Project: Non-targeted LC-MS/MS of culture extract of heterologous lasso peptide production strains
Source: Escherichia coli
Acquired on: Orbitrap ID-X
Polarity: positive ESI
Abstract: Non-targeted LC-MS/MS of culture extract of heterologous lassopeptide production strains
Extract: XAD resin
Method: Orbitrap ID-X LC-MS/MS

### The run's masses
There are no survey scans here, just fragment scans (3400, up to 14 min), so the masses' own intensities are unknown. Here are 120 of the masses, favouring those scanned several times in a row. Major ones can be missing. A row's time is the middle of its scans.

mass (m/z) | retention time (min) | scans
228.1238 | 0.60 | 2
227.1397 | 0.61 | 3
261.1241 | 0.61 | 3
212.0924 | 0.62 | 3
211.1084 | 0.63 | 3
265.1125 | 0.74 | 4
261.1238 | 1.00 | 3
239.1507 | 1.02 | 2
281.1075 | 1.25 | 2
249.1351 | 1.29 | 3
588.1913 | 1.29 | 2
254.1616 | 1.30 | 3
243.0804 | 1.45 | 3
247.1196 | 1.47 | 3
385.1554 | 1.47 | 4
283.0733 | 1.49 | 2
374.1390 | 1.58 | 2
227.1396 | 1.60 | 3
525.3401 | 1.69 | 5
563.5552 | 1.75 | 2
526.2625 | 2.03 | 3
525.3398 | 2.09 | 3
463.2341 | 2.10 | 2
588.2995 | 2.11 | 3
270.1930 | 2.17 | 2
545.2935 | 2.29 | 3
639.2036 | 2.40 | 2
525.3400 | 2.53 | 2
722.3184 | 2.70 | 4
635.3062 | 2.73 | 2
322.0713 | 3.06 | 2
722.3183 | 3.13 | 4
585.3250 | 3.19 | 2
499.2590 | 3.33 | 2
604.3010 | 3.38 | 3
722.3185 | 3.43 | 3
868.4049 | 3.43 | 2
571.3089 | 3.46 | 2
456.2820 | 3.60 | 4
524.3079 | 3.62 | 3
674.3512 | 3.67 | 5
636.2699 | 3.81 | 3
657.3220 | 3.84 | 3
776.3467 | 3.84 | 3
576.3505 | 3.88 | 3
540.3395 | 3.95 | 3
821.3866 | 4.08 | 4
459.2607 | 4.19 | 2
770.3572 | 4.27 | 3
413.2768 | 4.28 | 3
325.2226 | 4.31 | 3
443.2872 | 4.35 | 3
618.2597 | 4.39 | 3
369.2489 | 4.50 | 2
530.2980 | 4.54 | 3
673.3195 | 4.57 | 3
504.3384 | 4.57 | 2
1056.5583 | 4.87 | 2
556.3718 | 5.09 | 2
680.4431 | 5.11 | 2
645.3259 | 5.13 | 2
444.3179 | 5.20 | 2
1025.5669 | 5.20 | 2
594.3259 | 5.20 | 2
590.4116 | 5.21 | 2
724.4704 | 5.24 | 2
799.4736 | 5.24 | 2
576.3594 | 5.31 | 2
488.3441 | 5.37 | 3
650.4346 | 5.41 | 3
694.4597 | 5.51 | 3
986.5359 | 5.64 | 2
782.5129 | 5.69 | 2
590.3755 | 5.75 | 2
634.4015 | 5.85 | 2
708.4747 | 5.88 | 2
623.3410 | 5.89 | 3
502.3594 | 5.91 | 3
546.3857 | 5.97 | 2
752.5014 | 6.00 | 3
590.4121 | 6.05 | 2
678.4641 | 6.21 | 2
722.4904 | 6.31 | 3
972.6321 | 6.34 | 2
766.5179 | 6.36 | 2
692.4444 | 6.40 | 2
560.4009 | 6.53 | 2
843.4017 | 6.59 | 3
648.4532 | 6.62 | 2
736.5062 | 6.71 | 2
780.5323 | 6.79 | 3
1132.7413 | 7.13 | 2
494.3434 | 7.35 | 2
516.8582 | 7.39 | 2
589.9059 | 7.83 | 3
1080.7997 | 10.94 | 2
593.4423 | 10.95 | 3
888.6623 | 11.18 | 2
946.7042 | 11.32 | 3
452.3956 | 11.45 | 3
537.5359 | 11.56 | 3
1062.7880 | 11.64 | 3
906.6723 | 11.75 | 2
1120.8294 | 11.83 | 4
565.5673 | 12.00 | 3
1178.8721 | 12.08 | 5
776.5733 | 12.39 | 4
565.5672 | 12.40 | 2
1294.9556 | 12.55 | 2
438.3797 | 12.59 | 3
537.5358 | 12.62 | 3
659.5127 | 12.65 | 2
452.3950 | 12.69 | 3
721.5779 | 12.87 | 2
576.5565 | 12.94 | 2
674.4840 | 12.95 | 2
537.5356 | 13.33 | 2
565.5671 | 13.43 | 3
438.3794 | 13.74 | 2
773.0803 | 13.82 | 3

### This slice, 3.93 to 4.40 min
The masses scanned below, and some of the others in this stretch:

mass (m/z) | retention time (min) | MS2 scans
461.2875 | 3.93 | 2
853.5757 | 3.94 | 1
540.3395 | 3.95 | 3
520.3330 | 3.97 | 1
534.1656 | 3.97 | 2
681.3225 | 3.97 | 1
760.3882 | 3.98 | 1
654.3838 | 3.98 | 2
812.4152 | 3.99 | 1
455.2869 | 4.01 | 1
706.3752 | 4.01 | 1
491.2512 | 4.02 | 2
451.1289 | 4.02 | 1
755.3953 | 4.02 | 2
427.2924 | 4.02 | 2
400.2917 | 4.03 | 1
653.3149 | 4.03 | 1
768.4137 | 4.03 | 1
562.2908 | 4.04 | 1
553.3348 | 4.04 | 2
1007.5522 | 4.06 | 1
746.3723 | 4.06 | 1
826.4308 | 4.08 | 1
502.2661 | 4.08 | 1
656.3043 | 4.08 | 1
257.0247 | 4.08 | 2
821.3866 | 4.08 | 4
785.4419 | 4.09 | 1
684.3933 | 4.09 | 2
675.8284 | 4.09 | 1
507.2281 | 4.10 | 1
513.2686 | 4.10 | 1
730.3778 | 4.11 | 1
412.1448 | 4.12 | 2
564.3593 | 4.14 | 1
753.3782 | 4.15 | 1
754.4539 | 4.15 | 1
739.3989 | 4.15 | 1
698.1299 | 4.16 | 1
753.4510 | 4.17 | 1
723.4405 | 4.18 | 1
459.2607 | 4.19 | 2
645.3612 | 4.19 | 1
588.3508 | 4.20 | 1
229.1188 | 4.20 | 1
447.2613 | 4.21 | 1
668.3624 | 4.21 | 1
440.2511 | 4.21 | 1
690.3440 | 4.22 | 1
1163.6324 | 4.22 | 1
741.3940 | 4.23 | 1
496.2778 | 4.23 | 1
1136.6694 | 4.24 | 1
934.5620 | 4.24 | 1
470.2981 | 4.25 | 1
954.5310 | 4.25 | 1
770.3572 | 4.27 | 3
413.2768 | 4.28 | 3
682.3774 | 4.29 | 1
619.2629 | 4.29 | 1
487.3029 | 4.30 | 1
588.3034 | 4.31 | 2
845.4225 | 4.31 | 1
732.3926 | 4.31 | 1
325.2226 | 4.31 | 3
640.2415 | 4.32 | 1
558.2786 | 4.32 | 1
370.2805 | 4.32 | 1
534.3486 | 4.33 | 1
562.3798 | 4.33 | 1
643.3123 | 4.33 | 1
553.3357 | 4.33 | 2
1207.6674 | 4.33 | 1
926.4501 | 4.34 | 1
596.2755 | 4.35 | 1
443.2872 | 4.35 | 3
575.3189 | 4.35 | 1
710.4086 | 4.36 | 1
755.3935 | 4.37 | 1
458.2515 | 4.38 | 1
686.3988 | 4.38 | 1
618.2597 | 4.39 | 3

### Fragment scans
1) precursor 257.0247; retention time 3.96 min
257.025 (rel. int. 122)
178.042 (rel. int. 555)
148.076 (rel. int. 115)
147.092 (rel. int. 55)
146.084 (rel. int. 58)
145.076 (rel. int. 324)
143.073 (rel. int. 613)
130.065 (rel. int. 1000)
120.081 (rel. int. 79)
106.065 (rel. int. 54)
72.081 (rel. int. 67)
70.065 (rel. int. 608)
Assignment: Best ion formula, uncertain: C11H11Cl2N2O+. Estimated probability 0.84.
Fragment ions: 70.065 C4H8N+ | 106.065 C7H8N+ | 120.081 C8H10N+ | 130.065 C9H8N+ | 143.073 C10H9N+• | 145.076 C9H9N2+ | 147.092 C9H11N2+ | 148.076 C9H10NO+ | 178.042 C10H9ClN+ | 257.025 C11H11Cl2N2O+ (precursor)

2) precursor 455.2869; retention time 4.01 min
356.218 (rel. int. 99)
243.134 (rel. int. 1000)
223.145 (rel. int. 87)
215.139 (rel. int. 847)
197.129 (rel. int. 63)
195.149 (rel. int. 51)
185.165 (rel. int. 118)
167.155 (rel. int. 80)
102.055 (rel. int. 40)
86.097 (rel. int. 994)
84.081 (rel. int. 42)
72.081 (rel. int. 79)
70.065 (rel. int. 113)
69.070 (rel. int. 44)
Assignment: C22H39N4O6+; most likely C22H38N4O6 as [M+H]+. No structure assigned. Estimated probability 0.80. Class: Carboxylic acids and derivatives.
Fragment ions: 69.070 C5H9+ | 70.065 C4H8N+ | 72.081 C4H10N+ | 84.081 C5H10N+ | 86.097 C5H12N+ | 102.055 C4H8NO2+ | 167.155 C10H19N2+ | 185.165 C10H21N2O+ | 195.149 C11H19N2O+ | 197.129 C10H17N2O2+ | 215.139 C10H19N2O3+ | 223.145 C12H19N2O2+ | 243.134 C11H19N2O4+ | 356.218 C17H30N3O5+
Possible structures for C22H38N4O6 [M+H]+ (probability): 0.05 CCC(C)C1NC(=O)C(CCC(=O)O)NC(=O)C(C(C)CC)NC(=O)C(C(C)C)NC1=O (in silico) | 0.03 CCC(C)C1NC(=O)C(CCC(=O)O)NC(=O)C(C(C)C)NC(=O)C(C(C)CC)NC1=O (in silico) | 0.03 CCC(C)C1NC(=O)C(CCC(=O)O)NC(=O)C(CC(C)C)NC(=O)C(C(C)C)NC1=O (in silico) | 0.89 something else

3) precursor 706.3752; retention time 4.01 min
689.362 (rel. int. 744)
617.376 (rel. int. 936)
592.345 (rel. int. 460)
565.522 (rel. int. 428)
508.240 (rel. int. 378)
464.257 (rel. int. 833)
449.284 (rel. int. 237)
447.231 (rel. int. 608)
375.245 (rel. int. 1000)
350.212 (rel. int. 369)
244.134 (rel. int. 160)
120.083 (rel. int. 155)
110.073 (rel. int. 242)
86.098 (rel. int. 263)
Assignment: C31H53N7NaO10+; most likely C31H53N7O10 as [M+Na]+. No structure assigned. Estimated probability 0.91. Class: Carboxylic acids and derivatives. Another ion of the same compound would help confirm this.
Fragment ions: 244.134 C15H18NO2+ | 617.376 C29H53N4O10+

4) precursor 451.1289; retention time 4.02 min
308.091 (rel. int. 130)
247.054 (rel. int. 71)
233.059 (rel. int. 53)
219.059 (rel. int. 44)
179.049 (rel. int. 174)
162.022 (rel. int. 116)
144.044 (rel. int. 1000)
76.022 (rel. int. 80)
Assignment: C19H23N4O7S+; most likely C19H22N4O7S as [M+H]+. No structure assigned. Estimated probability 0.98. Class: Carboxylic acids and derivatives.
Fragment ions: 76.022 C2H6NS+ | 144.044 C9H6NO+ | 162.022 C5H8NO3S+ | 219.059 C11H11N2OS+ | 247.054 C12H11N2O2S+
Possible structures for C19H22N4O7S [M+H]+ (probability): 0.12 NC(CCC(=O)NC(CSC(=O)c1c[nH]c2ccccc12)C(=O)NCC(=O)O)C(=O)O (in silico) | 0.08 O=C(O)CNC(=O)C(CS)NC(=O)CCC(NC(=O)c1c[nH]c2ccccc12)C(=O)O (in silico) | 0.80 something else

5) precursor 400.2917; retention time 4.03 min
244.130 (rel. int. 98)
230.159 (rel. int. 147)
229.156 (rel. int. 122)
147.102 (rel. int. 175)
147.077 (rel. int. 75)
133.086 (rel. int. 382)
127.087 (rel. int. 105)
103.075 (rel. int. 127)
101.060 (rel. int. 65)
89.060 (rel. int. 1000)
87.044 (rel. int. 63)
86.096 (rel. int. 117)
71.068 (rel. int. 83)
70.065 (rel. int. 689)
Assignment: The ion is C18H42NO8+. Estimated probability 0.96. Class: Organooxygen compounds. A better scan would help confirm this.
Fragment ions: 87.044 C4H7O2+ | 89.060 C4H9O2+ | 101.060 C5H9O2+ | 103.075 C5H11O2+ | 147.102 C7H15O3+

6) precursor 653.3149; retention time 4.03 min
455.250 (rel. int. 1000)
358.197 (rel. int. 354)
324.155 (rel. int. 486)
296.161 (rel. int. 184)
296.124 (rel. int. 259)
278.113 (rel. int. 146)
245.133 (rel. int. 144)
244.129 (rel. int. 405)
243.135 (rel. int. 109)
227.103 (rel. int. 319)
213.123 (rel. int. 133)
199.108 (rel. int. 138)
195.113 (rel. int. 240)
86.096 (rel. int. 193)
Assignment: C29H45N6O11+; most likely C29H44N6O11 as [M+H]+. No structure assigned. A better scan would help confirm this. Estimated probability 0.75.
Fragment ions: 86.096 C5H12N+ | 195.113 C10H15N2O2+ | 199.108 C9H15N2O3+ | 213.123 C10H17N2O3+ | 227.103 C10H15N2O4+ | 244.129 C10H18N3O4+ | 278.113 C13H16N3O4+ | 296.124 C13H18N3O5+ | 296.161 C14H22N3O4+ | 324.155 C15H22N3O5+ | 358.197 C16H28N3O6+

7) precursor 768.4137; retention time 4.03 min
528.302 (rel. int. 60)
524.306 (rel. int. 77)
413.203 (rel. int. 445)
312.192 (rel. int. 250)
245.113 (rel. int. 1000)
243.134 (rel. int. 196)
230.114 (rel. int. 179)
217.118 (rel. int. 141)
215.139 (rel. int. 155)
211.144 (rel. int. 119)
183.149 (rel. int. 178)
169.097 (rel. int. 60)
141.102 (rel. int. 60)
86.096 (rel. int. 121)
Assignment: Best ion formula, uncertain: C35H58N7O12+. A better scan would help confirm this. Estimated probability 0.62.
Fragment ions: 86.096 C5H12N+ | 141.102 C7H13N2O+ | 169.097 C8H13N2O2+ | 183.149 C10H19N2O+ | 211.144 C11H19N2O2+ | 215.139 C10H19N2O3+ | 217.118 C9H17N2O4+ | 230.114 C9H16N3O4+ | 243.134 C11H19N2O4+ | 245.113 C10H17N2O5+ | 312.192 C15H26N3O4+

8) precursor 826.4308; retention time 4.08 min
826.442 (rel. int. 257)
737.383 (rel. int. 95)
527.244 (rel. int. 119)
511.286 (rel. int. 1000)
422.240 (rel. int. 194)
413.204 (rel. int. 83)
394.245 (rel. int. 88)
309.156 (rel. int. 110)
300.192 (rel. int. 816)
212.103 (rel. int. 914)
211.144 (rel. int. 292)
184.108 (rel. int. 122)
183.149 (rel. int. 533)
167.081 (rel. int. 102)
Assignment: C36H60N9O13+; most likely C36H59N9O13 as [M+H]+. No structure assigned. Estimated probability 0.95.
Fragment ions: 167.081 C8H11N2O2+ | 183.149 C10H19N2O+ | 184.108 C8H14N3O2+ | 211.144 C11H19N2O2+ | 212.103 C9H14N3O3+ | 737.383 C33H53N8O11+

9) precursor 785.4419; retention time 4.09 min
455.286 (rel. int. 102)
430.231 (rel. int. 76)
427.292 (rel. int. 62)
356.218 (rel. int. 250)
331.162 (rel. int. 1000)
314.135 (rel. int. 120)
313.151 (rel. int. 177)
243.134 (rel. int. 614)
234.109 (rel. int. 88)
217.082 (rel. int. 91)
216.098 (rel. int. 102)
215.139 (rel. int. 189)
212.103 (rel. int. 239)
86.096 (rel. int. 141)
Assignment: C35H61N8O12+; most likely C35H60N8O12 as [M+H]+. No structure assigned. Estimated probability 0.95.
Fragment ions: 86.096 C5H12N+ | 212.103 C9H14N3O3+ | 215.139 C10H19N2O3+ | 216.098 C8H14N3O4+ | 430.231 C18H32N5O7+

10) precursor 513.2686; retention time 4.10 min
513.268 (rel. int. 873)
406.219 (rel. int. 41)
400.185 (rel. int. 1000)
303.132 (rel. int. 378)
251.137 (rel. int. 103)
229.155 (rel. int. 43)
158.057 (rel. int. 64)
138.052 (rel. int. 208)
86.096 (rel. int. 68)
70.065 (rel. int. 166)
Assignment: C25H38N4NaO6+; most likely C25H38N4O6 as [M+Na]+. No structure assigned. Estimated probability 0.98. Class: Carboxylic acids and derivatives.
Fragment ions: 70.065 C4H8N+ | 86.096 C5H12N+ | 138.052 C5H9NNaO2+ | 158.057 C8H9NNaO+ | 229.155 C11H21N2O3+ | 251.137 C11H20N2NaO3+ | 303.132 C14H20N2NaO4+ | 400.185 C19H27N3NaO5+ | 513.268 C25H38N4NaO6+ (precursor)
Possible structures for C25H38N4O6 [M+Na]+ (probability): 0.20 tyrosyl-l-valyl-l-prolyl-l-leucine, CC(C)CC(NC(=O)C1CCCN1C(=O)C(NC(=O)C(N)Cc1ccc(O)cc1)C(C)C)C(=O)O | 0.03 CCC(C)C(NC(=O)C1CCCN1C(=O)C(NC(=O)C(N)Cc1ccc(O)cc1)C(C)C)C(=O)O (in silico) | 0.77 something else

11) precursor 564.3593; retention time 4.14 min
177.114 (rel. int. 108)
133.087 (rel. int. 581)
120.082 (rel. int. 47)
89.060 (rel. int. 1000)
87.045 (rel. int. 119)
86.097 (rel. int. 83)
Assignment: By mass alone: 89.060 C4H9O2+, 87.045 C4H7O2+, 86.097 C5H12N+. Often a marker: 89.060 (polyethylene glycol unit); isomers are possible.

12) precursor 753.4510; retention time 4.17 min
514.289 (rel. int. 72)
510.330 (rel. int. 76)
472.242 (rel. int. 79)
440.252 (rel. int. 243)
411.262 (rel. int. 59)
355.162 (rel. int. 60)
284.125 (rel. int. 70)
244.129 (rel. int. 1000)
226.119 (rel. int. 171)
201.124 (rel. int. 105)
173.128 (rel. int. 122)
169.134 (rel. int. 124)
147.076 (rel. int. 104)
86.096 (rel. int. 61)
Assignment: C35H61N8O10+; most likely C35H60N8O10 as [M+H]+. No structure assigned. Estimated probability 0.92. Class: Polypeptides.
Fragment ions: 86.096 C5H12N+ | 147.076 C5H11N2O3+ | 169.134 C9H17N2O+ | 173.128 C8H17N2O2+ | 201.124 C9H17N2O3+ | 226.119 C10H16N3O3+ | 244.129 C10H18N3O4+ | 440.252 C20H34N5O6+ | 472.242 C20H34N5O8+ | 510.330 C25H44N5O6+ | 514.289 C23H40N5O8+

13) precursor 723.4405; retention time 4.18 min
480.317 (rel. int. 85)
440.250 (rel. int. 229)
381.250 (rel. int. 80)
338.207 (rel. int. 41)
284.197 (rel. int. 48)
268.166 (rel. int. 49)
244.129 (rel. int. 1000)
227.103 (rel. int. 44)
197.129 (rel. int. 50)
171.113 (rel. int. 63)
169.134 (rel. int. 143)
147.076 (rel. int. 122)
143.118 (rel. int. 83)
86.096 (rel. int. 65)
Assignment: C34H59N8O9+; most likely C34H58N8O9 as [M+H]+. No structure assigned. Estimated probability 0.95.
Fragment ions: 86.096 C5H12N+ | 143.118 C7H15N2O+ | 147.076 C5H11N2O3+ | 169.134 C9H17N2O+ | 171.113 C8H15N2O2+ | 197.129 C10H17N2O2+ | 227.103 C10H15N2O4+ | 244.129 C10H18N3O4+ | 268.166 C13H22N3O3+ | 284.197 C14H26N3O3+ | 338.207 C17H28N3O4+ | 440.250 C20H34N5O6+

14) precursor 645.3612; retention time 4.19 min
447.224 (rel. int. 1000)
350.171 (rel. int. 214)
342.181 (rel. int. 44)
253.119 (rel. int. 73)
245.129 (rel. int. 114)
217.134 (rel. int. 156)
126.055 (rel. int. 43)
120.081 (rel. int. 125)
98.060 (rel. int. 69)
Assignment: C32H49N6O8+; most likely C32H48N6O8 as [M+H]+. No structure assigned. Estimated probability 0.98.
Fragment ions: 98.060 C5H8NO+ | 120.081 C8H10N+ | 126.055 C6H8NO2+ | 217.134 C13H17N2O+ | 245.129 C14H17N2O2+ | 342.181 C19H24N3O3+ | 350.171 C17H24N3O5+ | 447.224 C22H31N4O6+
Possible structures for C32H48N6O8 [M+H]+ (probability): 0.09 CC(C)C(N)C(=O)NC(C(=O)N1CCCC1C(=O)N1CCCC1C(=O)NC(Cc1ccccc1)C(=O)NC(CO)C(=O)O)C(C)C (in silico) | 0.05 CCC(N)C(=O)NC(C(=O)N1CCCC1C(=O)N1CCCC1C(=O)NC(Cc1ccccc1)C(=O)NC(CO)C(=O)O)C(C)CC (in silico) | 0.86 something else

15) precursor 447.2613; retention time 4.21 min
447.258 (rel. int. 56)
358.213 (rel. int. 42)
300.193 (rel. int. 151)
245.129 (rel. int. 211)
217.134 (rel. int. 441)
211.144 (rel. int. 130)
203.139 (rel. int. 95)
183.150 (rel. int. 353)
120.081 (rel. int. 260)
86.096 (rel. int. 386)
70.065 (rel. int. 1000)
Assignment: C23H35N4O5+; most likely C23H34N4O5 as [M+H]+. No structure assigned. Estimated probability 1.00. Class: Polypeptides.
Fragment ions: 70.065 C4H8N+ | 86.096 C5H12N+ | 120.081 C8H10N+ | 183.150 C10H19N2O+ | 203.139 C9H19N2O3+ | 211.144 C11H19N2O2+ | 217.134 C13H17N2O+ | 245.129 C14H17N2O2+ | 300.193 C14H26N3O4+ | 358.213 C20H28N3O3+ | 447.258 C23H35N4O5+ (precursor)
Possible structures for C23H34N4O5 [M+H]+ (probability): 0.15 CC(C)CC(NC(=O)C1CCCN1C(=O)C(N)Cc1ccccc1)C(=O)NC(C)C(=O)O (in silico) | 0.05 CCC(C)C(NC(=O)C1CCCN1C(=O)C(N)Cc1ccccc1)C(=O)NC(C)C(=O)O (in silico) | 0.80 something else

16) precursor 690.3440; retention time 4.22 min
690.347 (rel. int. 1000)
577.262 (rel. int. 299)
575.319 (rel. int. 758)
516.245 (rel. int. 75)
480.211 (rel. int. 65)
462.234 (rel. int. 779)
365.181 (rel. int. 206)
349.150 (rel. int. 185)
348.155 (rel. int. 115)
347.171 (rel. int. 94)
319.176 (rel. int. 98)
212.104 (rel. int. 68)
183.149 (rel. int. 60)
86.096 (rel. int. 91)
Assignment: C30H49N7NaO10+; most likely C30H49N7O10 as [M+Na]+. No structure assigned. Estimated probability 0.96.
Fragment ions: 86.096 C5H12N+ | 183.149 C10H19N2O+ | 212.104 C12H15NNaO+ | 690.347 C30H49N7NaO10+ (precursor)

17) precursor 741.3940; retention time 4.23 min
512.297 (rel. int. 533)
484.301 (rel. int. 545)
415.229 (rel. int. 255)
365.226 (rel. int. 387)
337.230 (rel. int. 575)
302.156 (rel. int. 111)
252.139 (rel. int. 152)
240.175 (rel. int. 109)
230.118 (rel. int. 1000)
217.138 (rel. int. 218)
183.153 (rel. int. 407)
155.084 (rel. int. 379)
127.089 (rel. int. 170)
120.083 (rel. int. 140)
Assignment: C36H53N8O9+; most likely C36H52N8O9 as [M+H]+. No structure assigned. Estimated probability 0.97.
Fragment ions: 230.118 C14H16NO2+ | 240.175 C17H22N+ | 252.139 C17H18NO+ | 302.156 C9H24N3O8+ | 337.230 C11H29N8O4+ | 415.229 C17H31N6O6+
Possible structures for C36H52N8O9 [M+H]+ (probability): 0.48 CCC(C)C(NC(=O)C1CCCN1C(=O)CNC(=O)C1CCCN1C(=O)C(N)Cc1ccccc1)C(=O)N1CCCC1C(=O)NC(CC(N)=O)C(=O)O | 0.52 something else

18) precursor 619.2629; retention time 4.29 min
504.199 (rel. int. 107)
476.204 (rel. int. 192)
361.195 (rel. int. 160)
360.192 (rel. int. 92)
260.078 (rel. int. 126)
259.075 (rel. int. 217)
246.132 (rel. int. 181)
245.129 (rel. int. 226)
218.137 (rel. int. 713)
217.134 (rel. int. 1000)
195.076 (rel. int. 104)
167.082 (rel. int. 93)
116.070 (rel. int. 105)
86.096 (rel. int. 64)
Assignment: C29H40N5O8S+; most likely C29H39N5O8S as [M+H]+. No structure assigned. The selected precursor is its M+1 isotope peak. Estimated probability 0.84.

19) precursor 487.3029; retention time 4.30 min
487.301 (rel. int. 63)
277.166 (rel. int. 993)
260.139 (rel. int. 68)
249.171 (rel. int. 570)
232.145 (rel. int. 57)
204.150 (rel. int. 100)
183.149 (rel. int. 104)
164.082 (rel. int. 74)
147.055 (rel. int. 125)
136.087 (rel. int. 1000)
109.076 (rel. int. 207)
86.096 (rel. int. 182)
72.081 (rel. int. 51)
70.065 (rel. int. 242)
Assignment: By mass alone: 136.087 C7H10N3+, 109.076 C6H9N2+, 86.096 C5H12N+, 72.081 C4H10N+, 70.065 C4H8N+. Often a marker: 86.096 (leucine or isoleucine immonium), 70.065 (proline immonium); isomers are possible.

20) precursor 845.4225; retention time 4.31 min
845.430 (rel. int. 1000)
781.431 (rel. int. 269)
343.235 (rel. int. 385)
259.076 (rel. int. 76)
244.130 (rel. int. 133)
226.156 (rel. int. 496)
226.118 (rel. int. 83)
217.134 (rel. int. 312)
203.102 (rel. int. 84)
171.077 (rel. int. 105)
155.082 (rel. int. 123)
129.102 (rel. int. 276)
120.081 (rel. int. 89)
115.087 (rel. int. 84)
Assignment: By mass alone: 171.077 C7H11N2O3+, 155.082 C7H11N2O2+, 129.102 C6H13N2O+, 120.081 C8H10N+, 115.087 C5H11N2O+. Often a marker: 120.081 (phenylalanine immonium); isomers are possible.

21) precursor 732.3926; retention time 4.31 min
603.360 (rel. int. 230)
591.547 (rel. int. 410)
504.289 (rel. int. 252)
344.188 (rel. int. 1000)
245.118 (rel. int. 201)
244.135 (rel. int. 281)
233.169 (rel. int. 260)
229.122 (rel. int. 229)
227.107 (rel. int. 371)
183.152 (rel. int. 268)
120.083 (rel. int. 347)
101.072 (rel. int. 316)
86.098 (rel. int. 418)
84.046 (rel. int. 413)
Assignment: Best ion formula, uncertain: C33H55N7NaO10+. Another ion of the same compound would help confirm this.

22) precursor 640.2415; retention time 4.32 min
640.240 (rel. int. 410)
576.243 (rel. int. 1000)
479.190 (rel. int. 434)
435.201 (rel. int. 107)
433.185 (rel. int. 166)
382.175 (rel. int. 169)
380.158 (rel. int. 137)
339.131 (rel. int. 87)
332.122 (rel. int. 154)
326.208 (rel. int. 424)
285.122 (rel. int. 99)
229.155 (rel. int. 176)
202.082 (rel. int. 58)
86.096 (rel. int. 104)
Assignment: C29H39N5NaO8S+; most likely C29H39N5O8S as [M+Na]+. No structure assigned. A better scan would help confirm this. Estimated probability 0.89.
Fragment ions: 86.096 C5H12N+ | 202.082 C7H12N3O4+ | 229.155 C11H21N2O3+ | 326.208 C16H28N3O4+ | 576.243 C28H35N5NaO7+ | 640.240 C29H39N5NaO8S+ (precursor)

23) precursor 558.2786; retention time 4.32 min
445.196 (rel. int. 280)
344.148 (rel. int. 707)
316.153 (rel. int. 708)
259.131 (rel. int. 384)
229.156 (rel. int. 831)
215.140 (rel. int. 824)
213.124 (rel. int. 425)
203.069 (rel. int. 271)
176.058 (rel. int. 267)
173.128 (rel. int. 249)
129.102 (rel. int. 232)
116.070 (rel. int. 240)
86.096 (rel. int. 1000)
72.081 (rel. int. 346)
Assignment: By mass alone: 173.128 C8H17N2O2+, 129.102 C6H13N2O+, 116.070 C5H10NO2+, 86.096 C5H12N+, 72.081 C4H10N+. Often a marker: 86.096 (leucine or isoleucine immonium); isomers are possible.

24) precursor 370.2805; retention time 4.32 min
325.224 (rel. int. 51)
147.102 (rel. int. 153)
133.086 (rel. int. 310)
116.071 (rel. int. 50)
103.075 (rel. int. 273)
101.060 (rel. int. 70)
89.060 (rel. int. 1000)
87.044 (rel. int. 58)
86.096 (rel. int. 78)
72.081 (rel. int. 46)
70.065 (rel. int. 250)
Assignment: Best ion formula, uncertain: C17H40NO7+. Estimated probability 0.77.
Fragment ions: 87.044 C4H7O2+ | 89.060 C4H9O2+ | 101.060 C5H9O2+ | 103.075 C5H11O2+ | 147.102 C7H15O3+ | 325.224 C15H33O7+

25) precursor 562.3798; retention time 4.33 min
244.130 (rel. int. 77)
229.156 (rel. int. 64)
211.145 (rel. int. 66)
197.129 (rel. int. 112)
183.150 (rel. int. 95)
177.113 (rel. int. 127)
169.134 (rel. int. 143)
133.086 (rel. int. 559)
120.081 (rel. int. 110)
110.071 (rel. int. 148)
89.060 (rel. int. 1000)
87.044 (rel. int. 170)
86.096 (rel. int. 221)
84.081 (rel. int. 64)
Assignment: The ion is C25H56NO12+. Estimated probability 0.96. Class: Organooxygen compounds. A better scan would help confirm this.
Fragment ions: 87.044 C4H7O2+ | 89.060 C4H9O2+ | 177.113 C8H17O4+

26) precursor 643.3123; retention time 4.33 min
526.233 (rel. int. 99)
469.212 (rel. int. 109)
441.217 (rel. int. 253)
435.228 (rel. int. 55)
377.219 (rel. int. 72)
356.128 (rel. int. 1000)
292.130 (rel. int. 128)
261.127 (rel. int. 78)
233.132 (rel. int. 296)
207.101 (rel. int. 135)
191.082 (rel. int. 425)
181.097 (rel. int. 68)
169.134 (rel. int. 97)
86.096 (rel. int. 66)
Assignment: By mass alone: 169.134 C9H17N2O+, 86.096 C5H12N+.

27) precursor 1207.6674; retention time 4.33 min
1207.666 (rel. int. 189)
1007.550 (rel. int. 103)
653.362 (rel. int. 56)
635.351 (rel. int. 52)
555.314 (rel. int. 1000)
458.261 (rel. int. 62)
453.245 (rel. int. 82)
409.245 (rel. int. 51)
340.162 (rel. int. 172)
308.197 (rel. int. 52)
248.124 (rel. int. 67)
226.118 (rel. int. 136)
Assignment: Best ion formula, uncertain: C54H91N14O17+. Much of the strong signal is not assigned to this ion.

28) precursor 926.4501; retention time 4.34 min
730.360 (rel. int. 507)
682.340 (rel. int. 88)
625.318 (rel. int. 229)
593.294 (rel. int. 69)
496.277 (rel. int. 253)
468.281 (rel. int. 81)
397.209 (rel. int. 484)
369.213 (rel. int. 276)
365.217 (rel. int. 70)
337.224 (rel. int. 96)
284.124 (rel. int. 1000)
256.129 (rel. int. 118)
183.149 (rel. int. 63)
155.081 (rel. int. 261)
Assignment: Best ion formula, uncertain: C40H64N9O16+. Estimated probability 0.56.
Fragment ions: 155.081 C7H11N2O2+ | 183.149 C10H19N2O+ | 256.129 C11H18N3O4+

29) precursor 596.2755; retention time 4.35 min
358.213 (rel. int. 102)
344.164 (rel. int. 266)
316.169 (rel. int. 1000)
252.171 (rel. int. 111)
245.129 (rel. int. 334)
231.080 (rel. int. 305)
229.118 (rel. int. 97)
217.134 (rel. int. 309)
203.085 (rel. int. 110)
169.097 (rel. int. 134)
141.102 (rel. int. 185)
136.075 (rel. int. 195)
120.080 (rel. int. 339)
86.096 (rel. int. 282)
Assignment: Best ion formula, uncertain: C27H42N5O8S+. Estimated probability 0.54.
Fragment ions: 86.096 C5H12N+ | 120.080 C8H10N+ | 136.075 C8H10NO+ | 141.102 C7H13N2O+ | 169.097 C8H13N2O2+ | 217.134 C13H17N2O+ | 229.118 C10H17N2O4+ | 245.129 C14H17N2O2+ | 252.171 C13H22N3O2+ | 344.164 C15H26N3O4S+

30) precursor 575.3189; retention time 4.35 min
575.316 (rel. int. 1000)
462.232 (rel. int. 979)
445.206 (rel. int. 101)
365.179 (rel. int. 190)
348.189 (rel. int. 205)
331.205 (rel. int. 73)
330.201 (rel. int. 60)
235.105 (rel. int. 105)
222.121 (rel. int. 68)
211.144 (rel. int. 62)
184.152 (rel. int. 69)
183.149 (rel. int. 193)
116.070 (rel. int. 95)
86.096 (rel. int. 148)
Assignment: C26H44N6NaO7+; most likely C26H44N6O7 as [M+Na]+. No structure assigned. Another ion of the same compound would help confirm this. Estimated probability 0.73.
Fragment ions: 86.096 C5H12N+ | 116.070 C5H10NO2+ | 183.149 C10H19N2O+ | 211.144 C11H19N2O2+ | 222.121 C9H17N3NaO2+ | 235.105 C10H16N2NaO3+ | 330.201 C13H29N3NaO5+ | 445.206 C20H30N4NaO6+ | 462.232 C20H33N5NaO6+ | 575.316 C26H44N6NaO7+ (precursor)

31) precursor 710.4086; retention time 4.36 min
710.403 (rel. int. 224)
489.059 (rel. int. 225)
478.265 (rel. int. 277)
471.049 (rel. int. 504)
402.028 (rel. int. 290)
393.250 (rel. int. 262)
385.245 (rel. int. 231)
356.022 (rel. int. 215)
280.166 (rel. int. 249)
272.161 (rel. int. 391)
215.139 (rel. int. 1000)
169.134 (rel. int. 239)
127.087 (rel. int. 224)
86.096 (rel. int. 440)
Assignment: Tentatively CC(C)CC(NC(=O)C(NC(=O)C1CCCN1C(=O)C(N)CCC(=O)O)C(C)C)C(=O)NCC(=O)N1CCCC1C(=O)NC(C(=O)O)C(C)C or a related isomer (C33H55N7O10, [M+H]+). Estimated probability 0.57.
Fragment ions: 86.096 C5H12N+ | 127.087 C6H11N2O+ | 169.134 C9H17N2O+ | 215.139 C10H19N2O3+ | 280.166 C14H22N3O3+ | 356.022 C9H6N7O9+ | 710.403 C33H56N7O10+ (precursor)

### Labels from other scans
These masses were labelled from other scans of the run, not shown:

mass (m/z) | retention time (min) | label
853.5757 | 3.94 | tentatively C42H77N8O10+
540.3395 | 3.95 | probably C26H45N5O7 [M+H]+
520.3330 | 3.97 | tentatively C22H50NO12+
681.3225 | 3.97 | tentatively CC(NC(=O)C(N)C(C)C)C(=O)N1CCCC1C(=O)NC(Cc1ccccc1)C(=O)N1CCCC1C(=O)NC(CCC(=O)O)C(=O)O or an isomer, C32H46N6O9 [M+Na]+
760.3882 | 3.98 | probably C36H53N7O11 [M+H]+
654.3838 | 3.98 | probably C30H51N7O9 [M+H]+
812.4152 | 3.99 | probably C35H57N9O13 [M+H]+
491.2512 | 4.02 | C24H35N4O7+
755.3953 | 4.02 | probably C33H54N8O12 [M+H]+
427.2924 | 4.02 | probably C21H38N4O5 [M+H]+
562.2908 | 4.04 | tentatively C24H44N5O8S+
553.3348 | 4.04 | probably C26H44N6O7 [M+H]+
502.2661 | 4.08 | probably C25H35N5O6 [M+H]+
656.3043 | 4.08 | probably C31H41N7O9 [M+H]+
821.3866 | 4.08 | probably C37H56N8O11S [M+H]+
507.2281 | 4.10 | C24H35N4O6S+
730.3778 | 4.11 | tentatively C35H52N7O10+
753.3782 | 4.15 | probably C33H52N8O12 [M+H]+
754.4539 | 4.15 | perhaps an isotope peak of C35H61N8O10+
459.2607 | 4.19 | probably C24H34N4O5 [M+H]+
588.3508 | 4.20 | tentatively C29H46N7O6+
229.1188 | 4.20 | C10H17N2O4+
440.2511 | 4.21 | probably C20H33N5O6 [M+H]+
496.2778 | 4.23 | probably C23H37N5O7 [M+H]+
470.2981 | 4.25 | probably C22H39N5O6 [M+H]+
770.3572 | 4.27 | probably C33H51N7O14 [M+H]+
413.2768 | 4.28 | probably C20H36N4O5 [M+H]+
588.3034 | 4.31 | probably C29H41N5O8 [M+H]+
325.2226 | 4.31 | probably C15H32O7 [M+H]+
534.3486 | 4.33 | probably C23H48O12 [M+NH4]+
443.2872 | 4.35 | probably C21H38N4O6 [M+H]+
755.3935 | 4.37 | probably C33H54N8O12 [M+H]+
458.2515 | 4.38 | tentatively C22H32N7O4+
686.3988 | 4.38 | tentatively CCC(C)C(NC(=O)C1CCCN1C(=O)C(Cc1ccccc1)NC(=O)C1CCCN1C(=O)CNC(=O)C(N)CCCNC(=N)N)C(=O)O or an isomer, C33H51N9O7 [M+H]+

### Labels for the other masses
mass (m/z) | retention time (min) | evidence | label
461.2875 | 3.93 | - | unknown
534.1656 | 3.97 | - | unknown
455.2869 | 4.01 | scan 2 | probably C22H38N4O6 [M+H]+
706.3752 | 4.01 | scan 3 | probably C31H53N7O10 [M+Na]+
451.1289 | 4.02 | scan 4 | probably C19H22N4O7S [M+H]+
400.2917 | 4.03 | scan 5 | probably C18H42NO8+
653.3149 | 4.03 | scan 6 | probably C29H44N6O11 [M+H]+
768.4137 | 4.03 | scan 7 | tentatively C35H58N7O12+
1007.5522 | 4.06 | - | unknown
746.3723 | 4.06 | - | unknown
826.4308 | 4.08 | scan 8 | probably C36H59N9O13 [M+H]+
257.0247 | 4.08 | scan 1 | tentatively C11H11Cl2N2O+
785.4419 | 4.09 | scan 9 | probably C35H60N8O12 [M+H]+
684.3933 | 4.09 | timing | probably [M+H]+ of the molecule that gives 706.3752 (C31H53N7O10)
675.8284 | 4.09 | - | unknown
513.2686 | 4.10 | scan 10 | probably C25H38N4O6 [M+Na]+
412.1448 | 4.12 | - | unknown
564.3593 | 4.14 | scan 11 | unknown
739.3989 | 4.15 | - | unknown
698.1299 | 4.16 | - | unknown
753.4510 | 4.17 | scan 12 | probably C35H60N8O10 [M+H]+
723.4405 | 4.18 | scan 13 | probably C34H58N8O9 [M+H]+
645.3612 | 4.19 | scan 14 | probably C32H48N6O8 [M+H]+
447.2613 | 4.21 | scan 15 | probably C23H34N4O5 [M+H]+
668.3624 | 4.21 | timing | probably [M+H]+ of the molecule that gives 690.3440 (C30H49N7O10)
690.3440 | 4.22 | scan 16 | probably C30H49N7O10 [M+Na]+
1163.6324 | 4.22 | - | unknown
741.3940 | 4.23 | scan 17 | probably C36H52N8O9 [M+H]+
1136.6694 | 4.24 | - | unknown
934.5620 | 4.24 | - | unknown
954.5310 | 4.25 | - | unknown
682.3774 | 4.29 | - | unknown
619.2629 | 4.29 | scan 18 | perhaps an isotope peak of C29H40N5O8S+
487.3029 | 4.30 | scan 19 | unknown
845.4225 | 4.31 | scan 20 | unknown
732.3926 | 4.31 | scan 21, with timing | probably [M+Na]+ of the molecule that gives 710.4086 (C33H55N7O10)
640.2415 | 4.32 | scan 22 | probably C29H39N5O8S [M+Na]+
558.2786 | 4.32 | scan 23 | unknown
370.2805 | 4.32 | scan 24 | tentatively C17H40NO7+
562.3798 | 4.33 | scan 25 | probably C25H56NO12+
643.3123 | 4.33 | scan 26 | unknown
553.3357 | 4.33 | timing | probably [M+H]+ of the molecule that gives 575.3189 (C26H44N6O7)
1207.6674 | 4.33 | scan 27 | tentatively C54H91N14O17+ (the spectrum may be mixed)
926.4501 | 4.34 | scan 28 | tentatively C40H64N9O16+
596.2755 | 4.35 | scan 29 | tentatively C27H42N5O8S+
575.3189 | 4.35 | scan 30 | probably C26H44N6O7 [M+Na]+
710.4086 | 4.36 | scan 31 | tentatively CC(C)CC(NC(=O)C(NC(=O)C1CCCN1C(=O)C(N)CCC(=O)O)C(C)C)C(=O)NCC(=O)N1CCCC1C(=O)NC(C(=O)O)C(C)C or an isomer, C33H55N7O10 [M+H]+
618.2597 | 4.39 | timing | probably [M+H]+ of the molecule that gives 640.2415 (C29H39N5O8S)

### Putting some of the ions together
- At 4.01 min, 2 masses probably come from one molecule, C31H53N7O10: 706.3752 [M+Na]+ and 684.3933 [M+H]+.
- At 4.22 min, 2 masses probably come from one molecule, C30H49N7O10: 690.3440 [M+Na]+ and 668.3624 [M+H]+.
- At 4.32 min, 2 masses probably come from one molecule, C29H39N5O8S: 640.2415 [M+Na]+ and 618.2597 [M+H]+.
- At 4.35 min, 2 masses probably come from one molecule, C26H44N6O7: 575.3189 [M+Na]+ and 553.3357 [M+H]+.
- At 4.36 min, 2 masses probably come from one molecule, tentatively CC(C)CC(NC(=O)C(NC(=O)C1CCCN1C(=O)C(N)CCC(=O)O)C(C)C)C(=O)NCC(=O)N1CCCC1C(=O)NC(C(=O)O)C(C)C or an isomer (C33H55N7O10): 710.4086 [M+H]+ and 732.3926 [M+Na]+.